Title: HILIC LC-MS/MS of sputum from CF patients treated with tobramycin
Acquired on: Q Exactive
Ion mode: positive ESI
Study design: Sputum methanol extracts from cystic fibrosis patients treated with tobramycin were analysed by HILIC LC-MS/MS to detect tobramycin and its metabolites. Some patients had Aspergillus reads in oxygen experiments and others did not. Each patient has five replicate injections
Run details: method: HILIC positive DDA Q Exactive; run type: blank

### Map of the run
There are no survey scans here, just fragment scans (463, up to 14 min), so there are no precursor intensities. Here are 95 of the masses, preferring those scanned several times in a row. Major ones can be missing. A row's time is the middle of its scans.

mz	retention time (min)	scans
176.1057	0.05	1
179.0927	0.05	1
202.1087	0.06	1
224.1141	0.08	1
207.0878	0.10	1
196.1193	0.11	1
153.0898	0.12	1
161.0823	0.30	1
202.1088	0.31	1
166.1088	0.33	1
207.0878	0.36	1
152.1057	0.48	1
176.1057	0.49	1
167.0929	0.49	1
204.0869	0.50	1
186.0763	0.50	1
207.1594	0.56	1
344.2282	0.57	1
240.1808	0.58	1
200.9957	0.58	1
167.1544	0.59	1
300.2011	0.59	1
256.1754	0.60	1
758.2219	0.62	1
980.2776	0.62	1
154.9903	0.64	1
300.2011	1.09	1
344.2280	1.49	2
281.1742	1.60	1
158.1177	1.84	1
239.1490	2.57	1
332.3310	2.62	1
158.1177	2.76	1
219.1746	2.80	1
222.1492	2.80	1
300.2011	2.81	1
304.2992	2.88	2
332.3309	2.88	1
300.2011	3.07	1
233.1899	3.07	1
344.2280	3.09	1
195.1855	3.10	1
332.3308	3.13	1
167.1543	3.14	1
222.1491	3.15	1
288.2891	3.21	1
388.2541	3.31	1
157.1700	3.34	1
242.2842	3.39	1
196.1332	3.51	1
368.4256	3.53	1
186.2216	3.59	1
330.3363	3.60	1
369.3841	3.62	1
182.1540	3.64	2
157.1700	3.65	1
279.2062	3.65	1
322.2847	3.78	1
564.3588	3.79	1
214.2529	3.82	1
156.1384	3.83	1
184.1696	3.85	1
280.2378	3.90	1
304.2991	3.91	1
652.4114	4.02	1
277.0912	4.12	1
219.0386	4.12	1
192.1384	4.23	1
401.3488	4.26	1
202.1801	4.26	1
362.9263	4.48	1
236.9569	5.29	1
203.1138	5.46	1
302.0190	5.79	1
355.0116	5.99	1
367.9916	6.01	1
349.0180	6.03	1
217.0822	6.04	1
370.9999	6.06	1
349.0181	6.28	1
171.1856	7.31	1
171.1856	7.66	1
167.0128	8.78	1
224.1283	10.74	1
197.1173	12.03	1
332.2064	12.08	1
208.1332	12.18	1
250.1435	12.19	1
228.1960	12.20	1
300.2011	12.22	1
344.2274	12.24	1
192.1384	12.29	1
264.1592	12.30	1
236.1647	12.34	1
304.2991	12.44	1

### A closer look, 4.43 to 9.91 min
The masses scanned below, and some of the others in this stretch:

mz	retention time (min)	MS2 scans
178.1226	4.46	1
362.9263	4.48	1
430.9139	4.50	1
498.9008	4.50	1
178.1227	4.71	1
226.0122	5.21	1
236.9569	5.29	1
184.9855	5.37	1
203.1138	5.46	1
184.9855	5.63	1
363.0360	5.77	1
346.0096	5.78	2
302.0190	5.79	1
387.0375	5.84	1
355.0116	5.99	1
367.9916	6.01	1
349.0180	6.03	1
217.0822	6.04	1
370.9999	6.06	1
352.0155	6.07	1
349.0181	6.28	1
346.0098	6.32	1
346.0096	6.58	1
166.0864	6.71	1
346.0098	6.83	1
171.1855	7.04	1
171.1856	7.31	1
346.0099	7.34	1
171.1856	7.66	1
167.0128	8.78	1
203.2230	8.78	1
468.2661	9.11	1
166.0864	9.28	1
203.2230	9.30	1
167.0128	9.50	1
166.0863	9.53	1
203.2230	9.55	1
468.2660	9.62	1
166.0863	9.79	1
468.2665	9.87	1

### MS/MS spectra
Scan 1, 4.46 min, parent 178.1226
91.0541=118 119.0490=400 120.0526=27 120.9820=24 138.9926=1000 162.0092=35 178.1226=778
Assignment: Tentative composition C11H16NO+.

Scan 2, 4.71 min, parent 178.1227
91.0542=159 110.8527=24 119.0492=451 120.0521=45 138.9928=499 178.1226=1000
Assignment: Tentative composition C11H16NO+.
Peak formulas, by exact mass:
- 91.0542: C7H7+ (C4H9NO lost)
- 119.0492: C8H7O+ (C3H9N lost)
- 178.1226: C11H16NO+ (precursor)
Structure candidates for C11H16NO [M]+, most likely first:
- [(E)-2-(4-hydroxyphenyl)ethenyl]-trimethylazanium, C[N+](C)(C)C=Cc1ccc(O)cc1, p=0.23
- not listed, p=0.77

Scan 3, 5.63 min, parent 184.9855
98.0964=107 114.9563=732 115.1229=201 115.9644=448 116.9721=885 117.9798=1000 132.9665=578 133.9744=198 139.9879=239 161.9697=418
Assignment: Likely inorganic or metal-containing ion.

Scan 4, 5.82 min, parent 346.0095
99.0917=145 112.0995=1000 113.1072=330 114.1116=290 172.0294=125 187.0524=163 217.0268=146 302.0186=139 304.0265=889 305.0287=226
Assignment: Precursor loses CO2 to 302.0186. Fragments with one fitting formula: 113.1072 C6H13N2+, 99.0917 C5H11N2+.

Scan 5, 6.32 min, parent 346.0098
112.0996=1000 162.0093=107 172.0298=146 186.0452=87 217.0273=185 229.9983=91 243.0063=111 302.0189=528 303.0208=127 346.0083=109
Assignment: Precursor loses CO2 to 302.0189.

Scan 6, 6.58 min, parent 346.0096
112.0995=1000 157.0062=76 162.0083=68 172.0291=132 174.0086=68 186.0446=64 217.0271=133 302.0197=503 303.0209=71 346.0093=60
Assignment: Precursor loses CO2 to 302.0197.

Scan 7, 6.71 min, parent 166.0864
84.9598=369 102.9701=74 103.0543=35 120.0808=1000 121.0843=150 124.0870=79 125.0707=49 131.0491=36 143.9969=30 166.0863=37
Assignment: [M+H]+ of C9H11NO2; a weak lead is Phenylalanine, NC(Cc1ccccc1)C(=O)O or something close to it. Class: Carboxylic acids and derivatives.
Peak formulas, by exact mass:
- 120.0808: C8H10N+ (CH2O2 lost)
- 166.0863: C9H12NO2+ (precursor)
Structure candidates for C9H11NO2 [M+H]+, most likely first:
- Phenylalanine, NC(Cc1ccccc1)C(=O)O, p=0.44
- not listed, p=0.56

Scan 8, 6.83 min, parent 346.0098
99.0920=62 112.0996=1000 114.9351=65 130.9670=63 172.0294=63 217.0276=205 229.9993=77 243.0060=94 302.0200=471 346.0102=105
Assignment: Precursor loses CO2 to 302.0200. Fragments with one fitting formula: 99.0920 C5H11N2+.

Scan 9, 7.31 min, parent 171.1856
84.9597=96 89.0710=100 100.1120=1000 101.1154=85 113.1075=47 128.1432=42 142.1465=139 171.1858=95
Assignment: C10H23N2+; most likely C10H22N2 as [M+H]+. No structure assigned.
Peak formulas, by exact mass:
- 100.1120: C6H14N+ (C4H9N lost)
- 113.1075: C6H13N2+ (C4H10 lost)
- 128.1432: C8H18N+ (C2H5N lost)
- 171.1858: C10H23N2+ (precursor)
Structure candidates for C10H22N2 [M+H]+, most likely first:
- N,N,N',N'-tetraethylethene-1,2-diamine, CCN(C=CN(CC)CC)CC, p=0.12
- not listed, p=0.88

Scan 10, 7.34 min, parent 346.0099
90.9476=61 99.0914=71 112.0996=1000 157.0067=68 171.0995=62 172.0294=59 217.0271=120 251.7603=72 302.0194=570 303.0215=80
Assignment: Precursor loses CO2 to 302.0194. Fragments with one fitting formula: 99.0914 C5H11N2+.

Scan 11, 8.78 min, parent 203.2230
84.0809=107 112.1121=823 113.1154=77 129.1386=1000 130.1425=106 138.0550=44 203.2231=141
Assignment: [M+H]+ of C10H26N4, probably Spermine, NCCCNCCCCNCCCN.
Peak formulas, by exact mass:
- 84.0809: C5H10N+
- 129.1386: C7H17N2+ (*CCCCNCCCN)
- 203.2231: C10H27N4+ (precursor)
Structure candidates for C10H26N4 [M+H]+, most likely first:
- Spermine, NCCCNCCCCNCCCN, p=0.83
- not listed, p=0.17

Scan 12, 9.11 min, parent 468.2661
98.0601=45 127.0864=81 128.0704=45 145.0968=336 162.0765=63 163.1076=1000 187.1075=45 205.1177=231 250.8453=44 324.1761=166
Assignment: [M+H]+ of C18H37N5O9, probably Tobramycin, NCC1OC(OC2C(N)CC(N)C(OC3OC(CO)C(O)C(N)C3O)C2O)C(N)CC1O. Class: Organooxygen compounds.
Peak formulas, by exact mass:
- 98.0601: C5H8NO+
- 127.0864: C6H11N2O+
- 128.0704: C6H10NO2+
- 145.0968: C6H13N2O2+ (*C1OC(CN)C(O)CC1N)
- 163.1076: C6H15N2O3+ (*OC1OC(CN)C(O)CC1N)
- 187.1075: C8H15N2O3+
- 205.1177: C8H17N2O4+
- 324.1761: C12H26N3O7+ (*OC1C(N)CC(N)C(OC2OC(CO)C(O)C(N)C2O)C1O)
Structure candidates for C18H37N5O9 [M+H]+, most likely first:
- Tobramycin, NCC1OC(OC2C(N)CC(N)C(OC3OC(CO)C(O)C(N)C3O)C2O)C(N)CC1O, p=0.88
- not listed, p=0.12

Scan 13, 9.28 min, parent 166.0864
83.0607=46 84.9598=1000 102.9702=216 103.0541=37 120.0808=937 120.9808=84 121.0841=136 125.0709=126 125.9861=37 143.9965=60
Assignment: The ion is C9H12NO2+. Some main peaks are unassigned, so the spectrum may be mixed.

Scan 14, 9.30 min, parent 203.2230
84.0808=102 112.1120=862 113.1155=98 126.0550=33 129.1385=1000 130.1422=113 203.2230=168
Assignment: [M+H]+ of C10H26N4, probably Spermine, NCCCNCCCCNCCCN. Class: Organonitrogen compounds.
Peak formulas, by exact mass:
- 84.0808: C5H10N+
- 129.1385: C7H17N2+ (*CCCCNCCCN)
- 203.2230: C10H27N4+ (precursor)
Structure candidates for C10H26N4 [M+H]+, most likely first:
- Spermine, NCCCNCCCCNCCCN, p=0.83
- not listed, p=0.17

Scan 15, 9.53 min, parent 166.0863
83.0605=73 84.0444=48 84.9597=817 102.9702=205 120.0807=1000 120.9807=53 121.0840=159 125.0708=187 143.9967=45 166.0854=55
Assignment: [M+H]+ of C9H11NO2; best candidate, uncertain: Phenylalanine, NC(Cc1ccccc1)C(=O)O. Some main peaks are unassigned, so the spectrum may be mixed.

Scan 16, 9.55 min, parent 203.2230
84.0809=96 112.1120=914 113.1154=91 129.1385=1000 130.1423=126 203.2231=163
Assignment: [M+H]+ of C10H26N4, probably Spermine, NCCCNCCCCNCCCN.

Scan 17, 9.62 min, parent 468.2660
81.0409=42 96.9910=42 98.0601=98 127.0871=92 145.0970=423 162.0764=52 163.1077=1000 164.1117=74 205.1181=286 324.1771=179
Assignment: [M+H]+ of C18H37N5O9, probably Tobramycin, NCC1OC(OC2C(N)CC(N)C(OC3OC(CO)C(O)C(N)C3O)C2O)C(N)CC1O.
Peak formulas, by exact mass:
- 96.9910: C4HO3+
- 98.0601: C5H8NO+
- 127.0871: C6H11N2O+
- 145.0970: C6H13N2O2+ (*C1OC(CN)C(O)CC1N)
- 162.0764: C6H12NO4+ (*C1OC(CO)C(O)C(N)C1O)
- 163.1077: C6H15N2O3+ (*OC1OC(CN)C(O)CC1N)
- 205.1181: C8H17N2O4+
- 324.1771: C12H26N3O7+ (*OC1C(N)CC(N)C(OC2OC(CO)C(O)C(N)C2O)C1O)
Structure candidates for C18H37N5O9 [M+H]+, most likely first:
- Tobramycin, NCC1OC(OC2C(N)CC(N)C(OC3OC(CO)C(O)C(N)C3O)C2O)C(N)CC1O, p=0.88
- not listed, p=0.12

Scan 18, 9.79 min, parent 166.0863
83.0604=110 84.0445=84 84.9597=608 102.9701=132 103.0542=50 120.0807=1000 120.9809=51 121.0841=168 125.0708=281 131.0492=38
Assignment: [M+H]+ of C9H11NO2; best candidate, uncertain: Phenylalanine, NC(Cc1ccccc1)C(=O)O. Some main peaks are unassigned, so the spectrum may be mixed.

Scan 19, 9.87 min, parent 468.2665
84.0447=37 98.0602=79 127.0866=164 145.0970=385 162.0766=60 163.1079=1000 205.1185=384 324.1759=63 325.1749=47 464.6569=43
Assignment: [M+H]+ of C18H37N5O9, probably Tobramycin, NCC1OC(OC2C(N)CC(N)C(OC3OC(CO)C(O)C(N)C3O)C2O)C(N)CC1O.
Peak formulas, by exact mass:
- 98.0602: C5H8NO+
- 127.0866: C6H11N2O+
- 145.0970: C6H13N2O2+ (*C1OC(CN)C(O)CC1N)
- 163.1079: C6H15N2O3+ (*OC1OC(CN)C(O)CC1N)
- 205.1185: C8H17N2O4+
- 324.1759: C12H26N3O7+ (*OC1C(N)CC(N)C(OC2OC(CO)C(O)C(N)C2O)C1O)
- 325.1749: C16H25N2O5+
Structure candidates for C18H37N5O9 [M+H]+, most likely first:
- Tobramycin, NCC1OC(OC2C(N)CC(N)C(OC3OC(CO)C(O)C(N)C3O)C2O)C(N)CC1O, p=0.88
- not listed, p=0.12

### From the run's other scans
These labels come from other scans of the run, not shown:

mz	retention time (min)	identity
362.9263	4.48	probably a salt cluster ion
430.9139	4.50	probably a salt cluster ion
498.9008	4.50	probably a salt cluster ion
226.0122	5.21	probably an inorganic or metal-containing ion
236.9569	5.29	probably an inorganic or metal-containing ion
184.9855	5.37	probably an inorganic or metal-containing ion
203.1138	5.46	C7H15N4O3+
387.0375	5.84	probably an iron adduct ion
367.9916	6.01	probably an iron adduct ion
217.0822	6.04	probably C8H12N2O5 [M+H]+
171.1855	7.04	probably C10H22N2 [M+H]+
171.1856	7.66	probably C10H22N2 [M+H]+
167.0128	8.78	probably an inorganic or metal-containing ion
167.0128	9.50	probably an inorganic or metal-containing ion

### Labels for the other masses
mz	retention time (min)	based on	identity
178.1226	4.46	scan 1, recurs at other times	tentatively C11H16NO+ (perhaps background, or a peak's tail)
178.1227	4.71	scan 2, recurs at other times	tentatively C11H16NO+ (perhaps background, or a peak's tail)
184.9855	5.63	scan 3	probably an inorganic or metal-containing ion
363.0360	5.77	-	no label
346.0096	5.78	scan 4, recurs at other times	no label (perhaps background, or a peak's tail)
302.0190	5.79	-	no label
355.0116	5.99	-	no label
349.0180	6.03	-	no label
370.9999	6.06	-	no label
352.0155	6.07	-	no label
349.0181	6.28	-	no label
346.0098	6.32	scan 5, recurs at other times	no label (perhaps background, or a peak's tail)
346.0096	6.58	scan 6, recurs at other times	no label (perhaps background, or a peak's tail)
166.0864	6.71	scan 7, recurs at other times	tentatively Phenylalanine or an isomer, C9H11NO2 [M+H]+ (perhaps background, or a peak's tail)
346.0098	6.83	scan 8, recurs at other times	no label (perhaps background, or a peak's tail)
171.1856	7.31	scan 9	probably C10H22N2 [M+H]+
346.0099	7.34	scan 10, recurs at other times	no label (perhaps background, or a peak's tail)
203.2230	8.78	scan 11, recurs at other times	likely Spermine, C10H26N4 [M+H]+ (perhaps background, or a peak's tail)
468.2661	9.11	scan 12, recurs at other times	likely Tobramycin, C18H37N5O9 [M+H]+ (perhaps background, or a peak's tail)
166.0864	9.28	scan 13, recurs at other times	probably C9H12NO2+ (the spectrum may be mixed) (perhaps background, or a peak's tail)
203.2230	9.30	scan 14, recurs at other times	likely Spermine, C10H26N4 [M+H]+ (perhaps background, or a peak's tail)
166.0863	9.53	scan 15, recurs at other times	tentatively Phenylalanine, C9H11NO2 [M+H]+ (the spectrum may be mixed) (perhaps background, or a peak's tail)
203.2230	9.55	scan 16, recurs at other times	likely Spermine, C10H26N4 [M+H]+ (perhaps background, or a peak's tail)
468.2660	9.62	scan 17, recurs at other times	likely Tobramycin, C18H37N5O9 [M+H]+ (perhaps background, or a peak's tail)
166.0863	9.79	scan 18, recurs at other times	tentatively Phenylalanine, C9H11NO2 [M+H]+ (the spectrum may be mixed) (perhaps background, or a peak's tail)
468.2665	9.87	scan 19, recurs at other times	likely Tobramycin, C18H37N5O9 [M+H]+ (perhaps background, or a peak's tail)